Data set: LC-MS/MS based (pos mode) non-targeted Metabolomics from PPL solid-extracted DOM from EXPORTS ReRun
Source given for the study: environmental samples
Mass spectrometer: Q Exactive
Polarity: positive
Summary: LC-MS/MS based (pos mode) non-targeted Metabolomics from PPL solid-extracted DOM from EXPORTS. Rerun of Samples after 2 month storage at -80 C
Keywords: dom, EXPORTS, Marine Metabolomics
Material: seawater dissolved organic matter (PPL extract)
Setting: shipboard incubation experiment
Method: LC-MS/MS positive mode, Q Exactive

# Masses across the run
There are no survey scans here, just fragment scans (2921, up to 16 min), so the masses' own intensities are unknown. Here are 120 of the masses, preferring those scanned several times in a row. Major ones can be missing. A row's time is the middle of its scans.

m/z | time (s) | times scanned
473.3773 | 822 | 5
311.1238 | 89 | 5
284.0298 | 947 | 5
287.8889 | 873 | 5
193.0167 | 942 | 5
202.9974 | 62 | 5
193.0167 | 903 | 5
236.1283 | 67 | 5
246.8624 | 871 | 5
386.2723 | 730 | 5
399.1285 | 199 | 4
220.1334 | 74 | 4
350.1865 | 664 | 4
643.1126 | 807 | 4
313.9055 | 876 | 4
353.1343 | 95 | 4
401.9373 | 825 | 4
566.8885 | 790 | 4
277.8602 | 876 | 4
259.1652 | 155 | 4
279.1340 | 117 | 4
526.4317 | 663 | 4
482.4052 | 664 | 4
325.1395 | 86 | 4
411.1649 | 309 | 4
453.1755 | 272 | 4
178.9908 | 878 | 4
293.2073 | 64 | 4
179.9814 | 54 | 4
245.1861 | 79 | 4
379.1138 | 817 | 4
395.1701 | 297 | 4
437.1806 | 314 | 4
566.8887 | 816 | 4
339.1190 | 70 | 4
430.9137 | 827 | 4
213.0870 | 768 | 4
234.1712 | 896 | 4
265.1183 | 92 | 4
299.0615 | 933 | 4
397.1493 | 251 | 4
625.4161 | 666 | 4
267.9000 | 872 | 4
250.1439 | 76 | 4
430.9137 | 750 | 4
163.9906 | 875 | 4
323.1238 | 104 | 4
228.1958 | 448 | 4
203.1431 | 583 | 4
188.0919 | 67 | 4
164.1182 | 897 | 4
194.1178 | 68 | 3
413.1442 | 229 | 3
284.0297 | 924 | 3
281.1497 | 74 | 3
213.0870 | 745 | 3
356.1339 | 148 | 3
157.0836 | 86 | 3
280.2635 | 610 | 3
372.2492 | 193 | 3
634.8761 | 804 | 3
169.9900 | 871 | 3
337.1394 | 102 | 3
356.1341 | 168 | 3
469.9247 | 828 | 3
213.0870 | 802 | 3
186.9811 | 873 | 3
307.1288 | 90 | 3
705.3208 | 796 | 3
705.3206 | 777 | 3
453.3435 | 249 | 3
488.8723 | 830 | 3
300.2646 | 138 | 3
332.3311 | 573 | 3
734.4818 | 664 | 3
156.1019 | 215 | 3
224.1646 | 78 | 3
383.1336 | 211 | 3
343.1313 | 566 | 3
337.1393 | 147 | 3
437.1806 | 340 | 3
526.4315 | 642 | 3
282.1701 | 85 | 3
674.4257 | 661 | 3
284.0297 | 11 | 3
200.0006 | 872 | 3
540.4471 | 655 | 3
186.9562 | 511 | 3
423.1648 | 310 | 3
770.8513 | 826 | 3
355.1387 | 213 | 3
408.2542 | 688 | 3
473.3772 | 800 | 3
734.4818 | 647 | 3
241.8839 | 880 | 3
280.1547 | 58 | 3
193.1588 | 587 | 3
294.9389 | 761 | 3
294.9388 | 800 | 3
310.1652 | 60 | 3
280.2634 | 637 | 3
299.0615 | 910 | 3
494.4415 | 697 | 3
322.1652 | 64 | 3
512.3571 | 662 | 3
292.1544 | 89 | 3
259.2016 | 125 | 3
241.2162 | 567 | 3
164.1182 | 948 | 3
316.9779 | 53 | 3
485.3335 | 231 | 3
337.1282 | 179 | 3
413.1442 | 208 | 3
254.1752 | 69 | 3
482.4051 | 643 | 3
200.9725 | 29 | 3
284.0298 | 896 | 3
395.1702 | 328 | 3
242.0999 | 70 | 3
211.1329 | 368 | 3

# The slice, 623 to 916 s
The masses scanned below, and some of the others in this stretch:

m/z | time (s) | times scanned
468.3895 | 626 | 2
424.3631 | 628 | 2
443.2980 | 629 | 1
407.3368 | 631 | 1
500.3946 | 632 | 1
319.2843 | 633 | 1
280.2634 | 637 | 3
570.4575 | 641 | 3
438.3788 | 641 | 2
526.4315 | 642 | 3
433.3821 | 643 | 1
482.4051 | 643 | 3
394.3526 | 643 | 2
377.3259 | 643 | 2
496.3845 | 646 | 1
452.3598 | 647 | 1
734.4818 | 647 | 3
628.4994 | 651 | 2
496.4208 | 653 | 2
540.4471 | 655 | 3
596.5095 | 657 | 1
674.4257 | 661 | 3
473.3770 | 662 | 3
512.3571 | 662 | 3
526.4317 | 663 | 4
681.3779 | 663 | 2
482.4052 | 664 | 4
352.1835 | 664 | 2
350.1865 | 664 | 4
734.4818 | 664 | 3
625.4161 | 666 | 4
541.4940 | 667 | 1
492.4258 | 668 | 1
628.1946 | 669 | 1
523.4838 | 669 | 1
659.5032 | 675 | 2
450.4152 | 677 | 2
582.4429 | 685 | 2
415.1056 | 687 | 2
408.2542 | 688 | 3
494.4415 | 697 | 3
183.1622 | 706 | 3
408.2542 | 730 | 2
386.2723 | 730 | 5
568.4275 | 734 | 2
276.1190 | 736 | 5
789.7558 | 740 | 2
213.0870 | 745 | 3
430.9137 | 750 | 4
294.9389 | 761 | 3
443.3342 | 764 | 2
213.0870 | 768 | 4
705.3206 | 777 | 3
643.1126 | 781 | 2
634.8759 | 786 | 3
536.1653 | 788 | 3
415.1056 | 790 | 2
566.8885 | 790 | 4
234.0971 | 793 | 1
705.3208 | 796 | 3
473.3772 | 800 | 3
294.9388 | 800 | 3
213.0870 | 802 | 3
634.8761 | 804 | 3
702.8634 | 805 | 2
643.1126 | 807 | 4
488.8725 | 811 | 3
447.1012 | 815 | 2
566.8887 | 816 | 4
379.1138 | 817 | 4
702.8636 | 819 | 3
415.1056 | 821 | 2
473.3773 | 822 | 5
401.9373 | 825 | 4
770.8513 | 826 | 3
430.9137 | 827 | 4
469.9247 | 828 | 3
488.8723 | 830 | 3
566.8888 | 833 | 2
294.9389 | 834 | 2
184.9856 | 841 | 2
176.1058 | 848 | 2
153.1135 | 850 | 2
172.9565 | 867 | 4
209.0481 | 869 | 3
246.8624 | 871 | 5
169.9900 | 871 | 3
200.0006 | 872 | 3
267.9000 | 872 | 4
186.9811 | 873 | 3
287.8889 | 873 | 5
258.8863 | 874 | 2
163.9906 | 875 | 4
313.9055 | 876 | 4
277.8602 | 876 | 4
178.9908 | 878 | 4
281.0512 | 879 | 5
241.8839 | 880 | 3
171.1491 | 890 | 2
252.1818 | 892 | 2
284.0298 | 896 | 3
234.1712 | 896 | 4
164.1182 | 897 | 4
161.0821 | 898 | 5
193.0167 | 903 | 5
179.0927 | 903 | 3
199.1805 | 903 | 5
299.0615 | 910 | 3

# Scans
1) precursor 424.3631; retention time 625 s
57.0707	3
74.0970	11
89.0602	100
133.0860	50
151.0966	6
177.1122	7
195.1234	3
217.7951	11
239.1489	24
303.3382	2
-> [M+NH4]+ of C22H46O6; probably Laureth-5, CCCCCCCCCCCCOCCOCCOCCOCCOCCO or a near isomer. Confidence 0.76. Likely class: Organooxygen compounds.
Annotated peaks:
- 239.1489 C10H23O6+
- 151.0966 C6H15O4+
Ranked candidates for C22H46O6 [M+NH4]+:
- Laureth-5, CCCCCCCCCCCCOCCOCCOCCOCCOCCO (48%)
- CCCCCCCCCCC(C)OCCOCCOCCOCCOCCO (17%)
- CCCCCCCCCC(CC)OCCOCCOCCOCCOCCO (9%)
- CCCCCCCC(CCCC)OCCOCCOCCOCCOCCO (4%)
- not listed (22%)

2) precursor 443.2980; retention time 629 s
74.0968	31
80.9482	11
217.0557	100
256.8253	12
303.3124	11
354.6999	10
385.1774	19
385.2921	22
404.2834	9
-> Ion formula probably C22H44NaO7+. Another ion of the same compound would help confirm this.

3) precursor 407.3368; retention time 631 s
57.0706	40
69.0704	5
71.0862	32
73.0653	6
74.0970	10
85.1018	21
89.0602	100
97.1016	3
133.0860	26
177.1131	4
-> Elutes with scan 1, and together they fit one molecule, C22H46O6, as [M+NH4]+ there and [M+H]+ here. [M+H]+ of C22H46O6; probably Laureth-5, CCCCCCCCCCCCOCCOCCOCCOCCOCCO or a near isomer. Confidence 0.89. Likely class: Organooxygen compounds.
Annotated peaks:
- 85.1018 C6H13+
- 73.0653 C4H9O+
- 71.0862 C5H11+
- 69.0704 C5H9+
- 57.0706 C4H9+

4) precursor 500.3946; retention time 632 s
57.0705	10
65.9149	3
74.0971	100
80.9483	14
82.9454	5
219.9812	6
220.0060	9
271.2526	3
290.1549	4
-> Low-mass fragments fit 74.0971 C4H12N+. Tentative formulas, best first: C28H54NO6+, score 0.23.

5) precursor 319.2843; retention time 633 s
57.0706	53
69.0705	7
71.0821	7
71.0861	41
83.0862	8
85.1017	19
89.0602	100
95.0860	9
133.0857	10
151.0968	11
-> [M+H]+ of C18H38O4; probably Triethylene Glycol Monododecyl Ether, CCCCCCCCCCCCOCCOCCOCCO or a near isomer. Confidence 0.74. Likely class: Organooxygen compounds.
Annotated peaks:
- 151.0968 C6H15O4+
- 95.0860 C7H11+
- 85.1017 C6H13+
- 83.0862 C6H11+
- 71.0861 C5H11+
- 69.0705 C5H9+
- 57.0706 C4H9+

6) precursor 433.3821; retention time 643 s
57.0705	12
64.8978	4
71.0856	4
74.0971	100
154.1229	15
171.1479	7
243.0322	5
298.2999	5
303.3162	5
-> Low-mass fragments fit 154.1229 C9H16NO+, 74.0971 C4H12N+, 57.0705 C4H9+.

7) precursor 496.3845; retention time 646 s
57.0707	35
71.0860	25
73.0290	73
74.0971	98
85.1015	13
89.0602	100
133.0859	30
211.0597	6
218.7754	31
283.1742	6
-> Ion formula C25H54NO8+; adduct and structure open. Confidence 0.93. Likely class: Carboxylic acids and derivatives. This scan alone may not settle the call.
Annotated peaks:
- 133.0859 C6H13O3+
- 89.0602 C4H9O2+
- 85.1015 C6H13+
- 73.0290 C3H5O2+
- 71.0860 C5H11+
- 57.0707 C4H9+

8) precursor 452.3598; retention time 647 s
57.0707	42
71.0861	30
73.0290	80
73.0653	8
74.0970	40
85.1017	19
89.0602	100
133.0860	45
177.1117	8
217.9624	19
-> Ion formula probably C23H50NO7+. Confidence 0.53.
Annotated peaks:
- 177.1117 C8H17O4+
- 133.0860 C6H13O3+
- 89.0602 C4H9O2+
- 85.1017 C6H13+
- 73.0653 C4H9O+
- 73.0290 C3H5O2+
- 71.0861 C5H11+
- 57.0707 C4H9+

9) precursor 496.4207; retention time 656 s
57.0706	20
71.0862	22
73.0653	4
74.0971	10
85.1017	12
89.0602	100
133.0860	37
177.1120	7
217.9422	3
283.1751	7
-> Tentatively 3,6,9,12,15,18-Hexaoxadotriacontan-1-ol, CCCCCCCCCCCCCCOCCOCCOCCOCCOCCOCCO or a related isomer (C26H54O7, [M+NH4]+). Confidence 0.58. Likely class: Organooxygen compounds.
Annotated peaks:
- 283.1751 C12H27O7+
- 85.1017 C6H13+
- 73.0653 C4H9O+
- 71.0862 C5H11+
- 57.0706 C4H9+

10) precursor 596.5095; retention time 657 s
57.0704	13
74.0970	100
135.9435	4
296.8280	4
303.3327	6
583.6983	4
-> Low-mass fragments fit 74.0970 C4H12N+, 57.0704 C4H9+.

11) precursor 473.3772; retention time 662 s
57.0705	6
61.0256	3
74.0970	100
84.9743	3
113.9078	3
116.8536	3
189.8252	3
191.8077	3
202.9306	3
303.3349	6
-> Low-mass fragments fit 74.0970 C4H12N+. Tentative formulas, best first: C26H53N2O3S+, score 0.17.

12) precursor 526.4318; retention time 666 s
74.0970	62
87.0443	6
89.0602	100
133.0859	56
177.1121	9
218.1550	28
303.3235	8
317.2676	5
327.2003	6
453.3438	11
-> Ion formula probably C27H60NO8+. Confidence 0.62.
Annotated peaks:
- 453.3438 C23H49O8+ (C4H11N lost)
- 218.1550 C14H20NO+
- 87.0443 C4H7O2+

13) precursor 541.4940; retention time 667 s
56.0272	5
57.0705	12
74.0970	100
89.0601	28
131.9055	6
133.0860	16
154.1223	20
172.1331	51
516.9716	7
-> Low-mass fragments fit 133.0860 C6H13O3+, 89.0601 C4H9O2+, 74.0970 C4H12N+, 57.0705 C4H9+.

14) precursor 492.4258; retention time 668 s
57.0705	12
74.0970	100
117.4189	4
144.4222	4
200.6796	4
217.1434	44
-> Ion formula probably C27H58NO6+. Another ion of the same compound would help confirm this. Confidence 0.74.
Annotated peaks:
- 217.1434 C11H21O4+
- 74.0970 C4H12N+
- 57.0705 C4H9+

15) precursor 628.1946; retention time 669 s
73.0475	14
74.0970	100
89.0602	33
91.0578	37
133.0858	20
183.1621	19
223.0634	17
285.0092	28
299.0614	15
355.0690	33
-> Reads as siloxane background ion. Confidence 0.95.

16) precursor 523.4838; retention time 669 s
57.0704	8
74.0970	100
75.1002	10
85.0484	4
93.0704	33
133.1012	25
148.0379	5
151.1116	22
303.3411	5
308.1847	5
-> Tentative formulas, best first: C32H63N2O3+, score 0.80. If right, neutral C32H62N2O3, [M+H]+. Under C32H63N2O3+: assigned ions: 151.1116 C10H15O+, 133.1012 C10H13+, 93.0704 C7H9+, 74.0970 C4H12N+, 57.0704 C4H9+.

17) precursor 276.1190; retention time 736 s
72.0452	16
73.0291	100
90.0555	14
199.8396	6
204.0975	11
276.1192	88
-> Ion formula C10H18N3O6+; adduct and structure open. Confidence 0.96.
Annotated peaks:
- 276.1192 C10H18N3O6+ precursor
- 204.0975 C7H14N3O4+ (C3H4O2 lost)
- 90.0555 C3H8NO2+
- 73.0291 C3H5O2+
- 72.0452 C3H6NO+

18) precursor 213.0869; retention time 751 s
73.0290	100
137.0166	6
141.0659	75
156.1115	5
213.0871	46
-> Ion C9H13N2O4+, likely [M+H]+ of C9H12N2O4; structure open. Confidence 0.90.
Annotated peaks:
- 213.0871 C9H13N2O4+ precursor
- 141.0659 C6H9N2O2+ (C3H4O2 lost)
- 73.0290 C3H5O2+

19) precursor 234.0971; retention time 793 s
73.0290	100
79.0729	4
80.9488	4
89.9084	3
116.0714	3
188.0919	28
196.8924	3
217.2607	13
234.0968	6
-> Ion formula C9H16NO6+; adduct and structure open. Confidence 0.99. Likely class: Carboxylic acids and derivatives.
Annotated peaks:
- 234.0968 C9H16NO6+ precursor
- 188.0919 C8H14NO4+ (CH2O2 lost)
- 73.0290 C3H5O2+
Ranked candidates for C9H15NO6 [M+H]+:
- 2-[bis(2-formyloxyethyl)amino]ethyl formate, O=COCCN(CCOC=O)CCOC=O (42%)
- 3-[bis(2-formyloxyethyl)amino]propanoic acid, O=COCCN(CCOC=O)CCC(=O)O (5%)
- 3-[bis(2-carboxyethyl)amino]propanoic acid, O=C(O)CCN(CCC(=O)O)CCC(=O)O (4%)
- not listed (49%)

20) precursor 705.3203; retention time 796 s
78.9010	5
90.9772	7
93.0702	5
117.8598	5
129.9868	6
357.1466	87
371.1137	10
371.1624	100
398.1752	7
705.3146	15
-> C42H48F3O4S+ fits the precursor's mass; [M+H]+ of C42H47F3O4S. Structure not assigned.
Annotated peaks:
- 371.1137 C18H21F2O4S+
- 93.0702 C7H9+

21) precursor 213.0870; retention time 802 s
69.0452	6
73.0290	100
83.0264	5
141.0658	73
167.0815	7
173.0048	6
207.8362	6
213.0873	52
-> Ion C9H13N2O4+, likely [M+H]+ of C9H12N2O4; structure open. Confidence 0.84.
Annotated peaks:
- 213.0873 C9H13N2O4+ precursor
- 167.0815 C8H11N2O2+ (CH2O2 lost)
- 141.0658 C6H9N2O2+ (C3H4O2 lost)
- 73.0290 C3H5O2+
- 69.0452 C3H5N2+
Ranked candidates for C9H12N2O4 [M+H]+:
- 3-[3-(2-carboxyethyl)imidazol-3-ium-1-yl]propanoic acid, O=C([O-])CC[n+]1ccn(CCC(=O)O)c1 (15%)
- not listed (85%)

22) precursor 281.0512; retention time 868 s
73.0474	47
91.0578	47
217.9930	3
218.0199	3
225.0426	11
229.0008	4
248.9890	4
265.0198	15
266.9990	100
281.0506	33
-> Reads as siloxane background ion. Confidence 0.95.

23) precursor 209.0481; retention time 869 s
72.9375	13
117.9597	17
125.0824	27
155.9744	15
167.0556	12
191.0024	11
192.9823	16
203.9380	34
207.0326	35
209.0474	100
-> Unassigned.

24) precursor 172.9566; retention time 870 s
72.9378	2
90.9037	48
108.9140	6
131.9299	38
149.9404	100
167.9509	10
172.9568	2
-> Reads as inorganic or metal-containing ion. Confidence 0.80.

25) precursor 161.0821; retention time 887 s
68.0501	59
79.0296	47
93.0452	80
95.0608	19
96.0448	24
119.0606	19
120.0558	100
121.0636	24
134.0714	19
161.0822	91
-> Ion formula C8H9N4+; adduct and structure open. Confidence 1.00.
Annotated peaks:
- 161.0822 C8H9N4+ precursor
- 134.0714 C7H8N3+ (HCN lost)
- 121.0636 C6H7N3+•
- 120.0558 C6H6N3+ (C2H3N lost)
- 119.0606 C7H7N2+ (CH2N2 lost)
- 95.0608 C5H7N2+ (C3H2N2 lost)
- 93.0452 C5H5N2+ (C3H4N2 lost)
- 79.0296 C4H3N2+ (C4H6N2 lost)
- 68.0501 C4H6N+ (C4H3N3 lost)

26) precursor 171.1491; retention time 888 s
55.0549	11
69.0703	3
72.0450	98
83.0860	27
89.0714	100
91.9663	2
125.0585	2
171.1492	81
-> Ion C9H19N2O+, likely [M+H]+ of C9H18N2O; structure open. Confidence 0.90.
Annotated peaks:
- 171.1492 C9H19N2O+ precursor
- 89.0714 C3H9N2O+ (C6H10 lost)
- 83.0860 C6H11+ (C3H8N2O lost)
- 72.0450 C3H6NO+ (C6H13N lost)
- 55.0549 C4H7+
Ranked candidates for C9H18N2O [M+H]+:
- 3-Cyclohexyl-1,1-dimethylurea, CN(C)C(=O)NC1CCCCC1 (19%)
- not listed (81%)

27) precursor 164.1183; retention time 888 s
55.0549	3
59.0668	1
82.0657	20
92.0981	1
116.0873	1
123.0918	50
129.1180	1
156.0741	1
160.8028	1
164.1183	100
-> Ion formula C9H14N3+; adduct and structure open. Confidence 1.00.
Annotated peaks:
- 164.1183 C9H14N3+ precursor
- 123.0918 C7H11N2+ (C2H3N lost)
- 82.0657 C5H8N+ (C4H6N2 lost)
- 55.0549 C4H7+

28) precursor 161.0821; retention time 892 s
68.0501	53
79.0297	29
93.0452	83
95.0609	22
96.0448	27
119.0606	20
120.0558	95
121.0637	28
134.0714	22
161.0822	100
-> Ion formula C8H9N4+; adduct and structure open. Confidence 1.00.
Annotated peaks:
- 161.0822 C8H9N4+ precursor
- 134.0714 C7H8N3+ (HCN lost)
- 121.0637 C6H7N3+•
- 120.0558 C6H6N3+ (C2H3N lost)
- 119.0606 C7H7N2+ (CH2N2 lost)
- 95.0609 C5H7N2+ (C3H2N2 lost)
- 93.0452 C5H5N2+ (C3H4N2 lost)
- 79.0297 C4H3N2+ (C4H6N2 lost)
- 68.0501 C4H6N+ (C4H3N3 lost)

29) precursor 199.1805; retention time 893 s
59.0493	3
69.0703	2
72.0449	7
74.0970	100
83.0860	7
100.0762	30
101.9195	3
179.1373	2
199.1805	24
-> Ion C11H23N2O+, likely [M+H]+ of C11H22N2O; structure open. Confidence 0.96. Likely class: Organic carbonic acids and derivatives.
Annotated peaks:
- 199.1805 C11H23N2O+ precursor
- 100.0762 C5H10NO+ (C6H13N lost)
- 83.0860 C6H11+
- 74.0970 C4H12N+
- 72.0449 C3H6NO+
Ranked candidates for C11H22N2O [M+H]+:
- 3-cyclohexyl-1,1-diethylurea, CCN(CC)C(=O)NC1CCCCC1 (20%)
- not listed (80%)

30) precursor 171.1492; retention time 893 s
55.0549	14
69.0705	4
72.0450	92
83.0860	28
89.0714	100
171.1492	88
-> Ion C9H19N2O+, likely [M+H]+ of C9H18N2O; structure open. Confidence 0.90.
Annotated peaks:
- 171.1492 C9H19N2O+ precursor
- 89.0714 C3H9N2O+ (C6H10 lost)
- 83.0860 C6H11+ (C3H8N2O lost)
- 72.0450 C3H6NO+ (C6H13N lost)
- 69.0705 C5H9+
- 55.0549 C4H7+
Ranked candidates for C9H18N2O [M+H]+:
- 3-Cyclohexyl-1,1-dimethylurea, CN(C)C(=O)NC1CCCCC1 (19%)
- not listed (81%)

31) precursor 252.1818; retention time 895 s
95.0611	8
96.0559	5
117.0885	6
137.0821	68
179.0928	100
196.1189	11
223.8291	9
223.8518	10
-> Ion C12H22N5O+, likely [M+H]+ of C12H21N5O; structure open. Confidence 0.92.
Annotated peaks:
- 196.1189 C8H14N5O+ (C4H8 lost)
- 179.0928 C8H11N4O+ (C4H11N lost)
- 137.0821 C6H9N4+
- 96.0559 C4H6N3+
- 95.0611 C5H7N2+

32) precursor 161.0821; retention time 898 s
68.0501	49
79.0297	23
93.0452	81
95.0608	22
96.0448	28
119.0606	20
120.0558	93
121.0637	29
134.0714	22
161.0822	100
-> Ion formula C8H9N4+; adduct and structure open. Confidence 1.00.
Annotated peaks:
- 161.0822 C8H9N4+ precursor
- 134.0714 C7H8N3+ (HCN lost)
- 121.0637 C6H7N3+•
- 120.0558 C6H6N3+ (C2H3N lost)
- 119.0606 C7H7N2+ (CH2N2 lost)
- 95.0608 C5H7N2+ (C3H2N2 lost)
- 93.0452 C5H5N2+ (C3H4N2 lost)
- 79.0297 C4H3N2+ (C4H6N2 lost)
- 68.0501 C4H6N+ (C4H3N3 lost)

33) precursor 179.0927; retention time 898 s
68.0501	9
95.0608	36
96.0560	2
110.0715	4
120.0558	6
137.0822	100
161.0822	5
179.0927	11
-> Ion formula C8H11N4O+; adduct and structure open. Confidence 1.00.
Annotated peaks:
- 179.0927 C8H11N4O+ precursor
- 161.0822 C8H9N4+ (H2O lost)
- 137.0822 C6H9N4+ (C2H2O lost)
- 120.0558 C6H6N3+ (C2H5NO lost)
- 110.0715 C5H8N3+ (C3H3NO lost)
- 95.0608 C5H7N2+ (C3H4N2O lost)
- 68.0501 C4H6N+

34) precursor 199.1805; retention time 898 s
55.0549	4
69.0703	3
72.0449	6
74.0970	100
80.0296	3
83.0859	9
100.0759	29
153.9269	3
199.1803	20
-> Ion C11H23N2O+, likely [M+H]+ of C11H22N2O; structure open. Confidence 0.96. Likely class: Organic carbonic acids and derivatives.
Annotated peaks:
- 199.1803 C11H23N2O+ precursor
- 100.0759 C5H10NO+ (C6H13N lost)
- 83.0859 C6H11+
- 74.0970 C4H12N+
- 72.0449 C3H6NO+
Ranked candidates for C11H22N2O [M+H]+:
- 3-cyclohexyl-1,1-diethylurea, CCN(CC)C(=O)NC1CCCCC1 (20%)
- not listed (80%)

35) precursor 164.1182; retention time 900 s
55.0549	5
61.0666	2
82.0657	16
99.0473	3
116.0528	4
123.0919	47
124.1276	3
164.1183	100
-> Ion formula C9H14N3+; adduct and structure open. Confidence 1.00.
Annotated peaks:
- 164.1183 C9H14N3+ precursor
- 123.0919 C7H11N2+ (C2H3N lost)
- 82.0657 C5H8N+ (C4H6N2 lost)
- 55.0549 C4H7+

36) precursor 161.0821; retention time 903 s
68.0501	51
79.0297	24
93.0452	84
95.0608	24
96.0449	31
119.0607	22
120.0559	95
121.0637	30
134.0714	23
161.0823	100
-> Ion formula C8H9N4+; adduct and structure open. Confidence 1.00.
Annotated peaks:
- 161.0823 C8H9N4+ precursor
- 134.0714 C7H8N3+ (HCN lost)
- 121.0637 C6H7N3+•
- 120.0559 C6H6N3+ (C2H3N lost)
- 119.0607 C7H7N2+ (CH2N2 lost)
- 95.0608 C5H7N2+ (C3H2N2 lost)
- 93.0452 C5H5N2+ (C3H4N2 lost)
- 79.0297 C4H3N2+ (C4H6N2 lost)
- 68.0501 C4H6N+ (C4H3N3 lost)

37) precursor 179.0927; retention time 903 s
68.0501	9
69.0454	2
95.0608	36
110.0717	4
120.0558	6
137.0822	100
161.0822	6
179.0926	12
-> Ion formula C8H11N4O+; adduct and structure open. Confidence 1.00.
Annotated peaks:
- 179.0926 C8H11N4O+ precursor
- 161.0822 C8H9N4+ (H2O lost)
- 137.0822 C6H9N4+ (C2H2O lost)
- 120.0558 C6H6N3+ (C2H5NO lost)
- 95.0608 C5H7N2+ (C3H4N2O lost)
- 68.0501 C4H6N+

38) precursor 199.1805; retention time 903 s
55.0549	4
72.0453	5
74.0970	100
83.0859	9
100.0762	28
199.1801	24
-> Ion C11H23N2O+, likely [M+H]+ of C11H22N2O; structure open. Confidence 0.96. Likely class: Organic carbonic acids and derivatives.
Annotated peaks:
- 199.1801 C11H23N2O+ precursor
- 100.0762 C5H10NO+ (C6H13N lost)
- 83.0859 C6H11+
- 74.0970 C4H12N+
- 72.0453 C3H6NO+
- 55.0549 C4H7+
Ranked candidates for C11H22N2O [M+H]+:
- 3-cyclohexyl-1,1-diethylurea, CCN(CC)C(=O)NC1CCCCC1 (20%)
- not listed (80%)

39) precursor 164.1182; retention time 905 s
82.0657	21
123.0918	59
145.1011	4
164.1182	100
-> Ion formula C9H14N3+; adduct and structure open. Confidence 0.99.
Annotated peaks:
- 164.1182 C9H14N3+ precursor
- 123.0918 C7H11N2+ (C2H3N lost)
- 82.0657 C5H8N+ (C4H6N2 lost)

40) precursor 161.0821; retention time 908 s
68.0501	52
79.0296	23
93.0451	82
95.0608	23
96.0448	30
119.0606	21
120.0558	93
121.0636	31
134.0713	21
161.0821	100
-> Ion formula C8H9N4+; adduct and structure open. Confidence 1.00.
Annotated peaks:
- 161.0821 C8H9N4+ precursor
- 134.0713 C7H8N3+ (HCN lost)
- 121.0636 C6H7N3+•
- 120.0558 C6H6N3+ (C2H3N lost)
- 119.0606 C7H7N2+ (CH2N2 lost)
- 95.0608 C5H7N2+ (C3H2N2 lost)
- 93.0451 C5H5N2+ (C3H4N2 lost)
- 79.0296 C4H3N2+ (C4H6N2 lost)
- 68.0501 C4H6N+ (C4H3N3 lost)

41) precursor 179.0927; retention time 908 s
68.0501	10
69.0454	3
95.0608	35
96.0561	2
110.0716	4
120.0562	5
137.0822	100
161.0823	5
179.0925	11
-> Ion formula C8H11N4O+; adduct and structure open. Confidence 1.00.
Annotated peaks:
- 179.0925 C8H11N4O+ precursor
- 161.0823 C8H9N4+ (H2O lost)
- 137.0822 C6H9N4+ (C2H2O lost)
- 120.0562 C6H6N3+ (C2H5NO lost)
- 110.0716 C5H8N3+ (C3H3NO lost)
- 95.0608 C5H7N2+ (C3H4N2O lost)
- 68.0501 C4H6N+

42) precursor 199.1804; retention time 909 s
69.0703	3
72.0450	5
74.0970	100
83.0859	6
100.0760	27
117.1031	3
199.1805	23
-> Ion C11H23N2O+, likely [M+H]+ of C11H22N2O; structure open. Confidence 0.96. Likely class: Organic carbonic acids and derivatives.
Annotated peaks:
- 199.1805 C11H23N2O+ precursor
- 100.0760 C5H10NO+ (C6H13N lost)
- 83.0859 C6H11+
- 74.0970 C4H12N+
- 72.0450 C3H6NO+
Ranked candidates for C11H22N2O [M+H]+:
- 3-cyclohexyl-1,1-diethylurea, CCN(CC)C(=O)NC1CCCCC1 (20%)
- not listed (80%)

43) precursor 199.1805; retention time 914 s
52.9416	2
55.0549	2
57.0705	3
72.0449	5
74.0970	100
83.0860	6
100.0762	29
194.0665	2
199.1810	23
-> Ion C11H23N2O+, likely [M+H]+ of C11H22N2O; structure open. Confidence 0.96. Likely class: Organic carbonic acids and derivatives.
Annotated peaks:
- 199.1810 C11H23N2O+ precursor
- 100.0762 C5H10NO+ (C6H13N lost)
- 83.0860 C6H11+
- 74.0970 C4H12N+
- 72.0449 C3H6NO+
Ranked candidates for C11H22N2O [M+H]+:
- 3-cyclohexyl-1,1-diethylurea, CCN(CC)C(=O)NC1CCCCC1 (20%)
- not listed (80%)

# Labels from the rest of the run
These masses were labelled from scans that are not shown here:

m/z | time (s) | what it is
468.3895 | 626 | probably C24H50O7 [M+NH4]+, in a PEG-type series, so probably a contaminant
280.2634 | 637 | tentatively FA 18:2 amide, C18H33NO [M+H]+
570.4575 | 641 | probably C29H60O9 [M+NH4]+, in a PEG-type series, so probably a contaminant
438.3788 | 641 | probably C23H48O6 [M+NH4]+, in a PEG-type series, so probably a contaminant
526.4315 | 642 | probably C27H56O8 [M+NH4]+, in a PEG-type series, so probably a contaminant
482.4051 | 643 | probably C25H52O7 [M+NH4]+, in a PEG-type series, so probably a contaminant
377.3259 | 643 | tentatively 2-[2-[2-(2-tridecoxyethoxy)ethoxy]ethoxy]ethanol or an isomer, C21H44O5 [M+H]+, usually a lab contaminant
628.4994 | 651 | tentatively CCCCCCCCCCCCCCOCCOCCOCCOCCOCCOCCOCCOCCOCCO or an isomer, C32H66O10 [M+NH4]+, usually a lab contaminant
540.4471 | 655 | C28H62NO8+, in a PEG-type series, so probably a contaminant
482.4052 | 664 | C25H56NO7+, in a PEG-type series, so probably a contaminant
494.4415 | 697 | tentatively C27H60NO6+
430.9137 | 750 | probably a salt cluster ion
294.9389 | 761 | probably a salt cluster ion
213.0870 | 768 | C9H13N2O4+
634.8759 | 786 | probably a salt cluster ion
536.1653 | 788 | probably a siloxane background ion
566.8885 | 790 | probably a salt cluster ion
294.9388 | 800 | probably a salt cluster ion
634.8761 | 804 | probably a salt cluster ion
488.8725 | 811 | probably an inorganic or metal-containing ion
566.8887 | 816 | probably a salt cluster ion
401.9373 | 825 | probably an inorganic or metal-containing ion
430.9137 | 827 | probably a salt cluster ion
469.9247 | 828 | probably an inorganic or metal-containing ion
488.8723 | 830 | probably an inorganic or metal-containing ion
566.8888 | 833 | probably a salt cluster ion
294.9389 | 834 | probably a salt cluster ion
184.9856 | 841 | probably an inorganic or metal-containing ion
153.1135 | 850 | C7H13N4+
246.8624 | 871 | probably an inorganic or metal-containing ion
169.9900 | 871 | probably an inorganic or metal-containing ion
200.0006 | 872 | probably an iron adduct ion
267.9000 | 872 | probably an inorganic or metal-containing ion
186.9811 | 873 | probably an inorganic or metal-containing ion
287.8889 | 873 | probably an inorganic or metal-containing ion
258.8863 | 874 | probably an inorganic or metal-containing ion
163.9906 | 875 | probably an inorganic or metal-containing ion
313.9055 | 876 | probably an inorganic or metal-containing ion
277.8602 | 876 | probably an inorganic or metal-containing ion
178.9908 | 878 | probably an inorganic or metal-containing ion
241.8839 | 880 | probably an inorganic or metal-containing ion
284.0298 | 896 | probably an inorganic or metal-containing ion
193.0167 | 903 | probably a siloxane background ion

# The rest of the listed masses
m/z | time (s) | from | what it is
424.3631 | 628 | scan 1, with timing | probably [M+NH4]+ of the molecule that gives 407.3368 (likely Laureth-5 or an isomer), usually a lab contaminant
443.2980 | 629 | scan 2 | tentatively C22H44NaO7+
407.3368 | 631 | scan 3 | likely Laureth-5 or an isomer, C22H46O6 [M+H]+, usually a lab contaminant
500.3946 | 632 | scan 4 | unknown
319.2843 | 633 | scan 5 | likely Triethylene Glycol Monododecyl Ether or an isomer, C18H38O4 [M+H]+, usually a lab contaminant
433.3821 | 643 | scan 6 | unknown
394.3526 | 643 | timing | probably [M+NH4]+ of the molecule that gives 377.3259 (C21H44O5), usually a lab contaminant
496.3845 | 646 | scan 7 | probably C25H54NO8+
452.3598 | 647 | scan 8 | tentatively C23H50NO7+
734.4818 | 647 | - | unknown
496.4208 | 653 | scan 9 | tentatively 3,6,9,12,15,18-Hexaoxadotriacontan-1-ol or an isomer, C26H54O7 [M+NH4]+, usually a lab contaminant
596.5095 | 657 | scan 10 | unknown
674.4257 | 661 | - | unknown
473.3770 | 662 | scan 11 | unknown
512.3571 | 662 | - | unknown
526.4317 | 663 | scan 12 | tentatively C27H60NO8+, in a PEG-type series, so probably a contaminant
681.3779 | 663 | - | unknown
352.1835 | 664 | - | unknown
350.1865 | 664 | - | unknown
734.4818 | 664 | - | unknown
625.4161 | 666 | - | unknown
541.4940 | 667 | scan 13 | unknown
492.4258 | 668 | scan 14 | tentatively C27H58NO6+
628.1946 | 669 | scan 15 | probably a siloxane background ion
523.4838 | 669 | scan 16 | unknown
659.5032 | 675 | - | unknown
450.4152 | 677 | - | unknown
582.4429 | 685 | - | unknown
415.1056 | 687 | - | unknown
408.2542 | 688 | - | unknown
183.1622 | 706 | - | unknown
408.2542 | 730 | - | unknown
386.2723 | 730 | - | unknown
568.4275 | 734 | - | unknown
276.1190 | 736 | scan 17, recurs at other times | C10H18N3O6+ (perhaps background, or a peak's tail)
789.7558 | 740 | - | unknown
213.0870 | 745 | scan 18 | probably C9H12N2O4 [M+H]+
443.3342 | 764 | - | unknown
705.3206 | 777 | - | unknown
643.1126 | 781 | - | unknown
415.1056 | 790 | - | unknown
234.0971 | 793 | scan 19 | C9H16NO6+
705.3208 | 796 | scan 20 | probably C42H47F3O4S [M+H]+
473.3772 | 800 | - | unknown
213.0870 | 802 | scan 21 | probably C9H12N2O4 [M+H]+
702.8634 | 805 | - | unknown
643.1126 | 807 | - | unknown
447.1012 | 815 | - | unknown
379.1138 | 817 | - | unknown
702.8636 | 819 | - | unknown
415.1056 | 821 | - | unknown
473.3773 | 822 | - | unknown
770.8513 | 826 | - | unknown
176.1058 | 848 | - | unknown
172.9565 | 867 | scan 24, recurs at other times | probably an inorganic or metal-containing ion (perhaps background, or a peak's tail)
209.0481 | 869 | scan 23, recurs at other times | unknown (perhaps background, or a peak's tail)
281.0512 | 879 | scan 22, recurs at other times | probably a siloxane background ion (perhaps background, or a peak's tail)
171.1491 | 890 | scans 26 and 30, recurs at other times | probably C9H18N2O [M+H]+ (perhaps background, or a peak's tail)
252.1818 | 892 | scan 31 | probably C12H21N5O [M+H]+
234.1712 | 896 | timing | probably [M+H-H2O]+ of the molecule that gives 252.1818 (C12H21N5O)
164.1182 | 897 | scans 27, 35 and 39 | C9H14N3+
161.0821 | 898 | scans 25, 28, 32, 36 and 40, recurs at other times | C8H9N4+ (perhaps background, or a peak's tail)
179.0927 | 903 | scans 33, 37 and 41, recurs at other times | C8H11N4O+ (perhaps background, or a peak's tail)
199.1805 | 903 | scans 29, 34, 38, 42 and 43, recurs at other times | probably C11H22N2O [M+H]+ (perhaps background, or a peak's tail)
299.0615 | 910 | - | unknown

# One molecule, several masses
- At 631 s, 2 masses probably come from one molecule, likely Laureth-5 or an isomer (C22H46O6), usually a lab contaminant: 407.3368 [M+H]+ and 424.3631 [M+NH4]+.
- At 643 s, 2 masses probably come from one molecule, tentatively 2-[2-[2-(2-tridecoxyethoxy)ethoxy]ethoxy]ethanol or an isomer (C21H44O5), usually a lab contaminant: 377.3259 [M+H]+ and 394.3526 [M+NH4]+.
- At 892 s, 2 masses probably come from one molecule, C12H21N5O: 252.1818 [M+H]+ and 234.1712 [M+H-H2O]+.